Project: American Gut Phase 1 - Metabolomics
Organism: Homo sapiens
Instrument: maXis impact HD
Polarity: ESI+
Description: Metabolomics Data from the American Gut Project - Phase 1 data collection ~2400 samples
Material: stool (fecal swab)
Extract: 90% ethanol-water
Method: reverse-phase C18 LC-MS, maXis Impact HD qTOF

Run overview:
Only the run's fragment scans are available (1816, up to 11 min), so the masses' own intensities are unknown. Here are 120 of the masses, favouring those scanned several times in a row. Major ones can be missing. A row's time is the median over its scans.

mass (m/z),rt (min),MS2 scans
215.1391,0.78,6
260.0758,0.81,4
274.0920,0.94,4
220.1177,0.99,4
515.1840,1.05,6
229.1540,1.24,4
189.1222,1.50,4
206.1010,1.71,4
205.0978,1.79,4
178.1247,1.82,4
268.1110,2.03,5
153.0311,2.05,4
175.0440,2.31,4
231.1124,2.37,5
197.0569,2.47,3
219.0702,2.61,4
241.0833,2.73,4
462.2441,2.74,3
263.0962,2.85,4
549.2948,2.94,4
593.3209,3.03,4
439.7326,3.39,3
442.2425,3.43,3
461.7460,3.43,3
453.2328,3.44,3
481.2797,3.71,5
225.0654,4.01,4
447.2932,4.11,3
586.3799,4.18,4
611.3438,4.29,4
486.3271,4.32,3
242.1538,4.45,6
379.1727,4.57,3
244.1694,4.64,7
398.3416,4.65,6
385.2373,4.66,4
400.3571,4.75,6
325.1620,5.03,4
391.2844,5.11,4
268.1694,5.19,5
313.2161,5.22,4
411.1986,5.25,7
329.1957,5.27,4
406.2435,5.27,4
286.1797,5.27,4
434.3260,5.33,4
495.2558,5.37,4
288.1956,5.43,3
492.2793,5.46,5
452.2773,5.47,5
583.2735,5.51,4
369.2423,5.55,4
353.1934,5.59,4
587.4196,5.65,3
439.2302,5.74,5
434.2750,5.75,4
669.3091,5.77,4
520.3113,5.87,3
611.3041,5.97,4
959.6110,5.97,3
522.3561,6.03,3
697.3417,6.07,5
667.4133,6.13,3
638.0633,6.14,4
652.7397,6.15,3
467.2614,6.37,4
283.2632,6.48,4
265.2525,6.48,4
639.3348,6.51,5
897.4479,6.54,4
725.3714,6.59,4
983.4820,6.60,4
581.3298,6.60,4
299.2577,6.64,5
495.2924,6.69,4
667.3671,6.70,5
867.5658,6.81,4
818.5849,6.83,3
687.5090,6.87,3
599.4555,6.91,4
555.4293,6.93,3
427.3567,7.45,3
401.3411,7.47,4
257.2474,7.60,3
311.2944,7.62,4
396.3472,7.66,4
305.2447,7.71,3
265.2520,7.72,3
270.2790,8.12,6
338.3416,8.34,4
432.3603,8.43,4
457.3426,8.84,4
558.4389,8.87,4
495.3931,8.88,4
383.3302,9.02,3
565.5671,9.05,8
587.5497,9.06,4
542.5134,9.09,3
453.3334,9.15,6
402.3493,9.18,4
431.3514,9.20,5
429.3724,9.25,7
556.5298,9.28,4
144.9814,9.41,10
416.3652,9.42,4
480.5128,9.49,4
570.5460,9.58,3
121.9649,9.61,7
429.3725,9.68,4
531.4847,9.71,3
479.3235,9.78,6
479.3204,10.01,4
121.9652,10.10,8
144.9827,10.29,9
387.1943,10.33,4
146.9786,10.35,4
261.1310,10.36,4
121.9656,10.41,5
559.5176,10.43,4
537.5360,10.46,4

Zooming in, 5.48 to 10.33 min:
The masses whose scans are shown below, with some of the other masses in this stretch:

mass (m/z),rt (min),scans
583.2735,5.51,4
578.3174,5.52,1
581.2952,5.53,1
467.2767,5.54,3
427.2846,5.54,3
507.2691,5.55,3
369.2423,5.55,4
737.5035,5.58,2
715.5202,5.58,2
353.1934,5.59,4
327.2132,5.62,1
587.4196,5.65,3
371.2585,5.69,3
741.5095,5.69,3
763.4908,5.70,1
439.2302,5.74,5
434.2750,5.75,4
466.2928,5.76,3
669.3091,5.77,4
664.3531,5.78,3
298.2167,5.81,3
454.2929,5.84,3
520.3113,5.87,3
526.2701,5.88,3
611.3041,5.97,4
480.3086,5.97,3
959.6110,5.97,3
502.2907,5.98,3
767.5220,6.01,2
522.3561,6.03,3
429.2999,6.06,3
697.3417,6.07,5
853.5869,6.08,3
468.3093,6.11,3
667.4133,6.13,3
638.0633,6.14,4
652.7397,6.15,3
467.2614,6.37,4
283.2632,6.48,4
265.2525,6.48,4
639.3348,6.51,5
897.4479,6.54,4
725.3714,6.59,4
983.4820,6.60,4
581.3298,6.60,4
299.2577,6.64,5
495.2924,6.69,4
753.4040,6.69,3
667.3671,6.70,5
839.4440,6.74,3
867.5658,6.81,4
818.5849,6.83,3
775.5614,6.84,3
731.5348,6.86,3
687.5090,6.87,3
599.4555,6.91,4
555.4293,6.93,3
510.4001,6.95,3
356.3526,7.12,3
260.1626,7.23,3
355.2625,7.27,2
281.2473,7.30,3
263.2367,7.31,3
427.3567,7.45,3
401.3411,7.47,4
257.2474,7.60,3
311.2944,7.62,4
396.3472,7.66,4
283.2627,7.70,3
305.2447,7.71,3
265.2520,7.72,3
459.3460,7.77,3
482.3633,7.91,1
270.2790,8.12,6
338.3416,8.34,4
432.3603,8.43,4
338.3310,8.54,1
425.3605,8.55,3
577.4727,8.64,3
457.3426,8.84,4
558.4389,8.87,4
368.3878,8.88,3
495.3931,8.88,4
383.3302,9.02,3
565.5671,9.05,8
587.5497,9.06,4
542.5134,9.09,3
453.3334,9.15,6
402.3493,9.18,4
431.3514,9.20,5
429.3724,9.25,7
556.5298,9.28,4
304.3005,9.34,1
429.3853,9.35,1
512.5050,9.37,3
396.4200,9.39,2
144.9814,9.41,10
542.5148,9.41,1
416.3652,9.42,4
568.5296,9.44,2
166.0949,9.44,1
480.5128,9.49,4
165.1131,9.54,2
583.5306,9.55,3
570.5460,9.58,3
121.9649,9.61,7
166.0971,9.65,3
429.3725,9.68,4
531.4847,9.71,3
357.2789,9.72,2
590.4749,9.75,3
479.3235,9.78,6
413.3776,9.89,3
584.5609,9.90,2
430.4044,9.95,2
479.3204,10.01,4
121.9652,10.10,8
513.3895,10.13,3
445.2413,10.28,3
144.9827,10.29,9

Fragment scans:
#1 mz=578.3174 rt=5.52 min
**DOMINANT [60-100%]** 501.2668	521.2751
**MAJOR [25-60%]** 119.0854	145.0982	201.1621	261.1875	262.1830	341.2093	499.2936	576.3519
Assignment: Tentative composition C27H48NO12+. A better scan would help confirm this.

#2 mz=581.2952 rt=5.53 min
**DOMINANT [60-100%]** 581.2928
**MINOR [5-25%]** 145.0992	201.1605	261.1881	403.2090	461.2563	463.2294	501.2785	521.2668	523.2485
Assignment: Tentative composition C28H46NaO11+. A better scan would help confirm this.

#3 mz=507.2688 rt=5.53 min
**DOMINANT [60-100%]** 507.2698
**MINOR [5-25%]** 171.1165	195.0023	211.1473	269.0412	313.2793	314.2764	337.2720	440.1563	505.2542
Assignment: Composition C22H45NaO9P+; not identified further. This ion alone may not settle the call.

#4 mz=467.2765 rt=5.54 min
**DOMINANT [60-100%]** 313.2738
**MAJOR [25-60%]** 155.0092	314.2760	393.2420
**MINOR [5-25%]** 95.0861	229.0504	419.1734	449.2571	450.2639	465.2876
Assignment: Tentative composition C22H44O8P+. (p = 0.75). Likely class: Glycerophospholipids.
Peaks:
- 313.2738 C19H37O3+
- 155.0092 C3H8O5P+
- 95.0861 C7H11+

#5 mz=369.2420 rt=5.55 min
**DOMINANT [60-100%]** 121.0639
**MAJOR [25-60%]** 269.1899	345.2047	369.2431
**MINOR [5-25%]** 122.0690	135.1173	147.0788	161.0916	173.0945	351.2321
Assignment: Composition C24H33O3+; not identified further. A better scan would help confirm this. (p = 0.95).
Peaks:
- 369.2431 C24H33O3+ (precursor)
- 351.2321 C24H31O2+
- 269.1899 C19H25O+
- 173.0945 C12H13O+
- 135.1173 C10H15+
- 121.0639 C8H9O+

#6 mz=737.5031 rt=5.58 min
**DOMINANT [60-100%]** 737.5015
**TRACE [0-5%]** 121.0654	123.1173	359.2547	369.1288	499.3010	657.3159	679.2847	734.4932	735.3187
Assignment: Tentative composition C36H74NaO13+. This ion alone may not settle the call.

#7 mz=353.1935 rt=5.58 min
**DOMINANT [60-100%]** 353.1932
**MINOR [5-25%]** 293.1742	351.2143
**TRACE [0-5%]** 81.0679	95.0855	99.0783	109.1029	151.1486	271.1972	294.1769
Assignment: Tentative composition C17H30NaO6+. A better scan would help confirm this. (p = 0.88).
Peaks:
- 353.1932 C17H30NaO6+ (precursor)
- 293.1742 C17H25O4+
- 151.1486 C11H19+
- 95.0855 C7H11+

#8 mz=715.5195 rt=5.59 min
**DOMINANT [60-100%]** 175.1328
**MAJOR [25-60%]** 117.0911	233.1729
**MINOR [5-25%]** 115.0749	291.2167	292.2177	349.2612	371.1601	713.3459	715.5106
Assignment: Likely PPG (12), CC(O)COC(C)COC(C)COC(C)COC(C)COC(C)COC(C)COC(C)COC(C)COC(C)COC(C)COC(C)CO (C36H74O13, [M+H]+). (p = 0.82). Likely class: Organooxygen compounds.
Structure candidates for C36H74O13 [M+H]+, most likely first:
- PPG (12), CC(O)COC(C)COC(C)COC(C)COC(C)COC(C)COC(C)COC(C)COC(C)COC(C)COC(C)COC(C)CO 0.82
- none of these 0.18
Peaks:
- 715.5106 C36H75O13+ (precursor)
- 292.2177 C22H28+•
- 291.2167 C15H31O5+
- 233.1729 C12H25O4+
- 175.1328 C9H19O3+
- 117.0911 C6H13O2+
- 115.0749 C6H11O2+

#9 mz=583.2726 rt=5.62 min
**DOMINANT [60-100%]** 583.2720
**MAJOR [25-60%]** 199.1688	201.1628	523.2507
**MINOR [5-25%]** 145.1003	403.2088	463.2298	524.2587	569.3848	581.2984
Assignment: Tentative composition C27H44NaO12+. (p = 0.58).
Peaks:
- 583.2720 C27H44NaO12+ (precursor)
- 523.2507 C25H40NaO10+
- 403.2088 C21H32NaO6+
- 201.1628 C15H21+
- 199.1688 C12H23O2+
- 145.1003 C11H13+

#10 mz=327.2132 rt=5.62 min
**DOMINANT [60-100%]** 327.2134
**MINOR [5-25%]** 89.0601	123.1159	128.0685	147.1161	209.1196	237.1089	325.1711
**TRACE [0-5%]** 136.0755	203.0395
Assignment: Composition C16H32NaO5+; not identified further. This ion alone may not settle the call.

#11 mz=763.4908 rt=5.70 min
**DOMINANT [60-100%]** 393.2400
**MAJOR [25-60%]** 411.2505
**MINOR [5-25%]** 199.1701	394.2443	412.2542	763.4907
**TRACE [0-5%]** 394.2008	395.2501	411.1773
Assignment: Tentative composition C48H68NaO6+. (p = 0.64) Likely class: Steroids and steroid derivatives.

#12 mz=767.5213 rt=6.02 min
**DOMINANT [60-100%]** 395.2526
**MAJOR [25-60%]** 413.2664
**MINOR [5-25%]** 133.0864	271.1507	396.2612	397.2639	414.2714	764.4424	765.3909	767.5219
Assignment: Tentative composition C48H72NaO6+. (p = 0.86).
Peaks:
- 767.5219 C48H72NaO6+ (precursor)
- 414.2714 C24H39NaO4+•
- 396.2612 C24H37NaO3+•
- 395.2526 C24H36NaO3+
- 271.1507 C12H24NaO5+

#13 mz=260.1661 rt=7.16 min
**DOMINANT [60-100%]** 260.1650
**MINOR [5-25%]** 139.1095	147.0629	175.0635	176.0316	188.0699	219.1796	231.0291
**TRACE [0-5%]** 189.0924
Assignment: Composition C16H22NO2+; not identified further. A better scan would help confirm this.

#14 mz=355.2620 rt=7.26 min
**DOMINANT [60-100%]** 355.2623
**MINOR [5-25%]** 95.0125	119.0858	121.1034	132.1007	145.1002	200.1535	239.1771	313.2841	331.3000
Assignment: Tentative composition C24H35O2+. A better scan would help confirm this.

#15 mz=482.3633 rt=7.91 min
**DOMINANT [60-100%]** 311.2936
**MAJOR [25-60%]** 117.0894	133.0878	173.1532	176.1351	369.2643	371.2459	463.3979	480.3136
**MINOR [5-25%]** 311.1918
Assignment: Unknown.

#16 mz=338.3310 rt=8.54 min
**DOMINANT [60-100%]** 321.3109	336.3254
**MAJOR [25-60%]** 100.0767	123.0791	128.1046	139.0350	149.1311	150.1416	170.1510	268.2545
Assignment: No annotation.

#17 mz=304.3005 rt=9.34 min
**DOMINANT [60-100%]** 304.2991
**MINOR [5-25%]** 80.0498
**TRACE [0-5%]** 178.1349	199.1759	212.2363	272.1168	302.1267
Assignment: Tentative composition C21H38N+.

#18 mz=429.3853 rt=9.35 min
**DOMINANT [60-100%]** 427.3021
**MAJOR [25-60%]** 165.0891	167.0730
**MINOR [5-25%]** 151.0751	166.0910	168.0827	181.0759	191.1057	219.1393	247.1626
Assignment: Not annotated.

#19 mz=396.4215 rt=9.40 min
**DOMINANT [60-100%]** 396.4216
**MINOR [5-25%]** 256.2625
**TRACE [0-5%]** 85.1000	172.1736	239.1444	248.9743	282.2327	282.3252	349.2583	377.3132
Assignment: Tentative composition C26H54NO+. A better scan would help confirm this.

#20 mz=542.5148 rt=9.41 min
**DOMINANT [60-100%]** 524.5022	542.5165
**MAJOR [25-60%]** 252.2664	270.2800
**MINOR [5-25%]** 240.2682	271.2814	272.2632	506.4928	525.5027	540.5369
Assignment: Likely the lipid Cer 33:0;O3 (C33H67NO4, [M+H]+). A better scan would help confirm this. (p = 0.70).
Peaks:
- 542.5165 C33H68NO4+ (precursor)
- 524.5022 C33H66NO3+
- 506.4928 C33H64NO2+
- 252.2664 C17H34N+
- 240.2682 C16H34N+

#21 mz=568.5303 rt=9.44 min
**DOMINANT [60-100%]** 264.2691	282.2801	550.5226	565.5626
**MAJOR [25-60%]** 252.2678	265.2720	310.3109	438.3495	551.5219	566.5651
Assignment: Composition C35H70NO4+; not identified further.

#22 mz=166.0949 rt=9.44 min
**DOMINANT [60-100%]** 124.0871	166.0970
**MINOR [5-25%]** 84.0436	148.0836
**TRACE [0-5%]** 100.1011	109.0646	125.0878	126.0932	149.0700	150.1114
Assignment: Ion C8H12N3O+, likely [M+H]+ of C8H11N3O; structure open. (p = 0.87).
Structure candidates for C8H11N3O [M+H]+, most likely first:
- CC(=O)Nc1ccc(C)c(N)n1 (in silico) 0.08
- CC(=O)Nc1cc(C)cc(N)n1 (in silico) 0.04
- CC(=O)Nc1nc(N)ccc1C (in silico) 0.03
- none of these 0.85
Peaks:
- 166.0970 C8H12N3O+ (precursor)
- 124.0871 C6H10N3+
- 84.0436 C4H6NO+

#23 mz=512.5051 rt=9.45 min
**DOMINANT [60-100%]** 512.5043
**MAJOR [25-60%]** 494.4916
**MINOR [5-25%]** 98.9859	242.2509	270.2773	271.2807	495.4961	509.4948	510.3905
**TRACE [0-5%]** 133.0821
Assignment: Ion C32H66NO3+, likely [M+H]+ of C32H65NO3; structure open.

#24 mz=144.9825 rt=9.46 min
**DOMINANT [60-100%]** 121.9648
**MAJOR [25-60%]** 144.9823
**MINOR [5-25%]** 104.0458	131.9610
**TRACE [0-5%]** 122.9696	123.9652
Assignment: Likely inorganic or metal-containing ion. (p = 0.80)

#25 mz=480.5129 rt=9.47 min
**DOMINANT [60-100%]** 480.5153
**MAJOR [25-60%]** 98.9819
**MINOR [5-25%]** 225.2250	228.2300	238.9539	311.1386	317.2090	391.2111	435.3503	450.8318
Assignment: Tentative composition C32H66NO+. A better scan would help confirm this.

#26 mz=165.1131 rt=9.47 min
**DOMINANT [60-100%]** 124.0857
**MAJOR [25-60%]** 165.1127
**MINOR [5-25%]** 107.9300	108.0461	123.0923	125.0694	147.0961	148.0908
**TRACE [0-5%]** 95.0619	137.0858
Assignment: Composition C8H13N4+; not identified further. A better scan would help confirm this. (p = 0.95).
Peaks:
- 165.1127 C8H13N4+ (precursor)
- 124.0857 C6H10N3+

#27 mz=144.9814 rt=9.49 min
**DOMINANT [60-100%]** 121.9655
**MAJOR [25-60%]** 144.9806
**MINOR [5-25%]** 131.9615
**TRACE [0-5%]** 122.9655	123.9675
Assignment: Likely inorganic or metal-containing ion. (p = 0.80)

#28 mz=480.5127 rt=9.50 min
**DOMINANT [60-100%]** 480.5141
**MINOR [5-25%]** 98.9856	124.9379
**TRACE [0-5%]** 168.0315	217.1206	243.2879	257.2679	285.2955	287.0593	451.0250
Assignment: Tentative composition C32H66NO+. A better scan would help confirm this.

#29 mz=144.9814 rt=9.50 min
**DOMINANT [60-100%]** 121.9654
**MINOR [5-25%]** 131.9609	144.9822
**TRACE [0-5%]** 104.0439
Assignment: Likely inorganic or metal-containing ion. (p = 0.80)

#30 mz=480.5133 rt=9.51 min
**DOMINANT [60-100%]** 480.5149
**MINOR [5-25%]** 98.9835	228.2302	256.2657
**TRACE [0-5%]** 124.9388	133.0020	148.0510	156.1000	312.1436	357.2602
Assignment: Tentative composition C32H66NO+. A better scan would help confirm this.

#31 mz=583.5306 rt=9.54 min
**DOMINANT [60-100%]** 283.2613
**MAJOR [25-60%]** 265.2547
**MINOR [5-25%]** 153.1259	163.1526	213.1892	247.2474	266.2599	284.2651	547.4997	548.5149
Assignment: Composition C36H71O5+; not identified further. A better scan would help confirm this.

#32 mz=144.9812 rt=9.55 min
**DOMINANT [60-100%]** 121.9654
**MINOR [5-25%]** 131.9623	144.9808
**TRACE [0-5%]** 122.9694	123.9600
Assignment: Likely inorganic or metal-containing ion. (p = 0.80)

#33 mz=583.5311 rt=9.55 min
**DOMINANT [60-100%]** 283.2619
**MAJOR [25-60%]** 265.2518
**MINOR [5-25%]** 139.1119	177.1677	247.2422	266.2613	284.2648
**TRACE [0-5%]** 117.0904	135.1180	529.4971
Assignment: Ion C36H71O5+, likely [M+H]+ of C36H70O5; structure open. (p = 0.80). Likely class: Fatty Acyls.
Structure candidates for C36H70O5 [M+H]+, most likely first:
- 12-(12-hydroxyoctadecanoyloxy)octadecanoic acid, CCCCCCC(O)CCCCCCCCCCC(=O)OC(CCCCCC)CCCCCCCCCCC(=O)O 0.16
- 12-(7-hydroxyoctadecanoyloxy)octadecanoic acid, CCCCCCCCCCCC(O)CCCCCC(=O)OC(CCCCCC)CCCCCCCCCCC(=O)O 0.10
- none of these 0.74
Peaks:
- 529.4971 C36H65O2+
- 283.2619 C18H35O2+
- 265.2518 C18H33O+
- 247.2422 C18H31+
- 139.1119 C9H15O+
- 117.0904 C6H13O2+

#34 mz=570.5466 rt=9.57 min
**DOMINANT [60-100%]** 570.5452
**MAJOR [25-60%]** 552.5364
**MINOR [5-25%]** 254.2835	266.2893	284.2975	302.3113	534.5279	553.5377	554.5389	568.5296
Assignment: A weak lead: Cer 35:0;O3, C35H71NO4, [M+H]+. A better scan would help confirm this. (p = 0.69).
Peaks:
- 570.5452 C35H72NO4+ (precursor)
- 552.5364 C35H70NO3+
- 254.2835 C17H36N+

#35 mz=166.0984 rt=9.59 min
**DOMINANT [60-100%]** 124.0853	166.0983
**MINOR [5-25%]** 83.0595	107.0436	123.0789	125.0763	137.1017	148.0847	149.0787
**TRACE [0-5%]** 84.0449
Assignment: Composition C8H12N3O+; not identified further. A better scan would help confirm this.

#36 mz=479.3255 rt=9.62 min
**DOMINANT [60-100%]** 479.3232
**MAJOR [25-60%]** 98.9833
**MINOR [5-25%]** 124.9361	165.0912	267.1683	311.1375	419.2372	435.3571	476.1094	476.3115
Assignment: Small ions: 165.0912 C10H13O2+.

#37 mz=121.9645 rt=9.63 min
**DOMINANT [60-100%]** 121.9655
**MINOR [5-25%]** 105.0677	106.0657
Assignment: Likely inorganic or metal-containing ion. A better scan would help confirm this. (p = 0.68)

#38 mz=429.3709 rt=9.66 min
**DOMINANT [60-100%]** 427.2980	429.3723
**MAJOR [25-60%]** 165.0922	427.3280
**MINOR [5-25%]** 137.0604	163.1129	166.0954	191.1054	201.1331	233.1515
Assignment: Composition C29H49O2+; not identified further. A better scan would help confirm this.

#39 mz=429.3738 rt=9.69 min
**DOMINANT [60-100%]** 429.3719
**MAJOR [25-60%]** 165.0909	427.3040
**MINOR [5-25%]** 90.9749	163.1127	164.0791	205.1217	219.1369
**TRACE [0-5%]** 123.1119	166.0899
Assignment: Tentative composition C29H49O2+.

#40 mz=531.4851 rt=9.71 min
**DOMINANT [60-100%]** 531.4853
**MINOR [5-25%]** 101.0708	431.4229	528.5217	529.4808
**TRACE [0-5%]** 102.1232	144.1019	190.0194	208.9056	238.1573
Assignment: Tentative composition C32H64N2NaO2+. This ion alone may not settle the call.

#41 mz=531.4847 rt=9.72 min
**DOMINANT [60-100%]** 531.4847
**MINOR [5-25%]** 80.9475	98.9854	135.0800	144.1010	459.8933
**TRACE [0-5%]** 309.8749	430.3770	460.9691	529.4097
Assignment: Tentative composition C32H64N2NaO2+. This ion alone may not settle the call.

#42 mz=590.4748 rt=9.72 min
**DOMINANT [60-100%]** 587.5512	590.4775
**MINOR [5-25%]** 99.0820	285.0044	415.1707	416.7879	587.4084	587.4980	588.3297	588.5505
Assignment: Tentative composition C34H65NNaO5+. This ion alone may not settle the call.

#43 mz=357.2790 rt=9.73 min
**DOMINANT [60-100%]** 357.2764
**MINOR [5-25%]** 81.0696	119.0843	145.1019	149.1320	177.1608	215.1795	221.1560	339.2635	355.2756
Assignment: Tentative composition C24H37O2+.

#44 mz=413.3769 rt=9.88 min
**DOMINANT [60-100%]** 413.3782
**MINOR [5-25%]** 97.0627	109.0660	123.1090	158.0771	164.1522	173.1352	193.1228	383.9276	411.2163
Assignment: Tentative composition C29H49O+.

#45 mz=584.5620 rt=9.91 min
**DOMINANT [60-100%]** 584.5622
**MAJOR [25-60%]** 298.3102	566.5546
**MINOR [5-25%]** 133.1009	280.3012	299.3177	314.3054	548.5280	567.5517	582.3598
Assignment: Tentative composition C36H74NO4+.

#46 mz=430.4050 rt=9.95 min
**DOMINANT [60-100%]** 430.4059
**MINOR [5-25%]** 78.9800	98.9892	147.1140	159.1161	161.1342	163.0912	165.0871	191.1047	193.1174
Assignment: Tentative composition C29H52NO+. A better scan would help confirm this.

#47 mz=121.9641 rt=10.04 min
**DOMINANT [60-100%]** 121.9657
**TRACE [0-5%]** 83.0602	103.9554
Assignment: Likely inorganic or metal-containing ion. A better scan would help confirm this. (p = 0.56)

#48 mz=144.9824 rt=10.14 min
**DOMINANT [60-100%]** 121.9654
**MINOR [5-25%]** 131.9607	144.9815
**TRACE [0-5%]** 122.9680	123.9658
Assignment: Likely inorganic or metal-containing ion. (p = 0.80)

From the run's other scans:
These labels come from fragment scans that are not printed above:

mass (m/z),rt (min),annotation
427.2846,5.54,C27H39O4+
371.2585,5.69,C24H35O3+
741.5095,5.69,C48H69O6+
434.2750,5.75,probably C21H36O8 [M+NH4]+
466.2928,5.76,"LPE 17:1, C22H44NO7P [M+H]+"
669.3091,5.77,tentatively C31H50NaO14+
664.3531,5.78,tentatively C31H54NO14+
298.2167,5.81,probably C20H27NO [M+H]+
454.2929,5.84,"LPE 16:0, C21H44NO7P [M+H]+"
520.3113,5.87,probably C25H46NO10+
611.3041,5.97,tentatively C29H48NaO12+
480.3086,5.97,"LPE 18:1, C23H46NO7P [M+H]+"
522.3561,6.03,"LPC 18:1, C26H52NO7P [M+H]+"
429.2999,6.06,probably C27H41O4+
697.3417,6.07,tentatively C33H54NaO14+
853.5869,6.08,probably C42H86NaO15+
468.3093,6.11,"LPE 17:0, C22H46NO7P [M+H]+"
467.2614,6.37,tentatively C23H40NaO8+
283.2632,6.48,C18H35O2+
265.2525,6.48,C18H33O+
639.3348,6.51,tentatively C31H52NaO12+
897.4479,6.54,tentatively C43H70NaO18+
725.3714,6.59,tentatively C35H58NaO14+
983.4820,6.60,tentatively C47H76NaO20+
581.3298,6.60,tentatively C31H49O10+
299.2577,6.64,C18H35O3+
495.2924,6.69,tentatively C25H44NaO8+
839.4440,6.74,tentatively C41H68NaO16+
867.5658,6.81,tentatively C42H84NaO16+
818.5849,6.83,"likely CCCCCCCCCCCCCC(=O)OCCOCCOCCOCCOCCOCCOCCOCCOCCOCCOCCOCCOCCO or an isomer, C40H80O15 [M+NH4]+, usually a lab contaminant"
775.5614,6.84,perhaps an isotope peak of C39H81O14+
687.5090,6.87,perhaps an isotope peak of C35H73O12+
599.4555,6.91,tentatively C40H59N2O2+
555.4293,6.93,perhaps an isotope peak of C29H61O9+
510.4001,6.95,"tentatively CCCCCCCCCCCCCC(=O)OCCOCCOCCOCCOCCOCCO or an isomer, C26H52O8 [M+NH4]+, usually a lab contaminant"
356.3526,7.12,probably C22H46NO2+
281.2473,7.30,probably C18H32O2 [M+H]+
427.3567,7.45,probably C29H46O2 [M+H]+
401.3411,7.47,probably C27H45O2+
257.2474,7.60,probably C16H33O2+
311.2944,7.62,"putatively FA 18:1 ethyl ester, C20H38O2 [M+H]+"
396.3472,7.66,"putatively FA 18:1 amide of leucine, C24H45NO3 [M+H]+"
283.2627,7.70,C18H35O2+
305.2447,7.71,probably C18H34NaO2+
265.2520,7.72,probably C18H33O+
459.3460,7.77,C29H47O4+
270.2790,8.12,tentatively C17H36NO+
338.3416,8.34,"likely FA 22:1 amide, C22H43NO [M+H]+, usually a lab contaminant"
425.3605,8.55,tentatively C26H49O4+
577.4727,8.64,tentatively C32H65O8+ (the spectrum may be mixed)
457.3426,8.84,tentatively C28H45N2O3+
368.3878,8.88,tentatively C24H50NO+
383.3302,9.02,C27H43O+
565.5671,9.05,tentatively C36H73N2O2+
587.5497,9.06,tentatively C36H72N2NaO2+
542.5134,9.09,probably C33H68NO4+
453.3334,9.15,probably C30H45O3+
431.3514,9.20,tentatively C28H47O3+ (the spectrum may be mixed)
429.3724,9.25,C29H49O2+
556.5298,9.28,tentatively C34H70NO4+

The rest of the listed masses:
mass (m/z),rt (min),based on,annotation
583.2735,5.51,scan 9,tentatively C27H44NaO12+
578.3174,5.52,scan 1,tentatively C27H48NO12+
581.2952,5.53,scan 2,tentatively C28H46NaO11+
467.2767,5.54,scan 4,tentatively C22H44O8P+
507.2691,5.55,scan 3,probably C22H45NaO9P+
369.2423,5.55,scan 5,probably C24H33O3+
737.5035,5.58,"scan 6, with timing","probably [M+Na]+ of the molecule that gives 715.5202 (likely PPG (12)), usually a lab contaminant"
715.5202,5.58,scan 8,"likely PPG (12), C36H74O13 [M+H]+, usually a lab contaminant"
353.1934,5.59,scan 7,tentatively C17H30NaO6+
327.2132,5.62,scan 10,probably C16H32NaO5+
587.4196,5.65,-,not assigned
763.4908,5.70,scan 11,tentatively C48H68NaO6+
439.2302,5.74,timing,probably [M+Na]+ of the molecule that gives 434.2750 (C21H36O8)
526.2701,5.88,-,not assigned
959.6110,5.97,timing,probably [2M+H]+ of the molecule that gives 480.3086 (LPE 18:1)
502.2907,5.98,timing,probably [M+Na]+ of the molecule that gives 480.3086 (LPE 18:1)
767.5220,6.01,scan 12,tentatively C48H72NaO6+
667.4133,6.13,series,"probably an ethoxylated polymer, in a series 44.026 Da apart in neutral mass"
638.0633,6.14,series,"probably an ethoxylated polymer, in a series 44.026 Da apart in neutral mass"
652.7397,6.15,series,"probably an ethoxylated polymer, in a series 44.026 Da apart in neutral mass"
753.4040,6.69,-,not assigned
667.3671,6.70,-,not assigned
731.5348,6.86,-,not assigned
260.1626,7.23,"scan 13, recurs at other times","probably C16H22NO2+ (perhaps background, or a peak's tail)"
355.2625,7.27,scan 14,tentatively C24H35O2+
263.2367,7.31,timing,probably [M+H-H2O]+ of the molecule that gives 281.2473 (C18H32O2)
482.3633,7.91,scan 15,not assigned
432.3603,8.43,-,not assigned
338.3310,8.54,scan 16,not assigned
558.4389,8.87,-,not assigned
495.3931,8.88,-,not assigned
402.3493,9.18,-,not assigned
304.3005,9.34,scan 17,tentatively C21H38N+
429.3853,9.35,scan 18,not assigned
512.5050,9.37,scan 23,probably C32H65NO3 [M+H]+
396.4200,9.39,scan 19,tentatively C26H54NO+
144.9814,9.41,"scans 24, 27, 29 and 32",probably an inorganic or metal-containing ion
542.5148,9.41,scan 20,"likely Cer 33:0;O3, C33H67NO4 [M+H]+"
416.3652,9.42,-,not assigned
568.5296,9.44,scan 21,probably C35H70NO4+
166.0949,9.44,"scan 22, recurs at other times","probably C8H11N3O [M+H]+ (perhaps background, or a peak's tail)"
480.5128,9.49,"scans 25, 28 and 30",tentatively C32H66NO+
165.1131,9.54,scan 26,probably C8H13N4+
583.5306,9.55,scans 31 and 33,probably C36H70O5 [M+H]+
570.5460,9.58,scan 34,"tentatively Cer 35:0;O3, C35H71NO4 [M+H]+"
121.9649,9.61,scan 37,probably an inorganic or metal-containing ion
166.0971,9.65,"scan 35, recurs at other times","probably C8H12N3O+ (perhaps background, or a peak's tail)"
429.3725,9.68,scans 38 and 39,probably C29H49O2+
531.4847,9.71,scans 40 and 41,tentatively C32H64N2NaO2+
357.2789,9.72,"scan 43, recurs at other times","tentatively C24H37O2+ (perhaps background, or a peak's tail)"
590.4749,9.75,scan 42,tentatively C34H65NNaO5+
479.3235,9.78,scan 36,not assigned
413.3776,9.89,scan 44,tentatively C29H49O+
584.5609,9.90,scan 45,tentatively C36H74NO4+
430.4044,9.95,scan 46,tentatively C29H52NO+
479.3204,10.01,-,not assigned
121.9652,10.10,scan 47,probably an inorganic or metal-containing ion
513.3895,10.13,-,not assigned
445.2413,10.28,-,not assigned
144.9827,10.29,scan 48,probably an inorganic or metal-containing ion

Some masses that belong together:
- At 5.58 min, 2 masses probably come from one molecule, likely PPG (12) (C36H74O13), usually a lab contaminant: 715.5202 [M+H]+ and 737.5035 [M+Na]+.
- At 5.75 min, 2 masses probably come from one molecule, C21H36O8: 434.2750 [M+NH4]+ and 439.2302 [M+Na]+.
- At 5.97 min, 3 masses probably come from one molecule, LPE 18:1 (C23H46NO7P): 480.3086 [M+H]+, 502.2907 [M+Na]+ and 959.6110 [2M+H]+.
- At 7.30 min, 2 masses probably come from one molecule, C18H32O2: 281.2473 [M+H]+ and 263.2367 [M+H-H2O]+.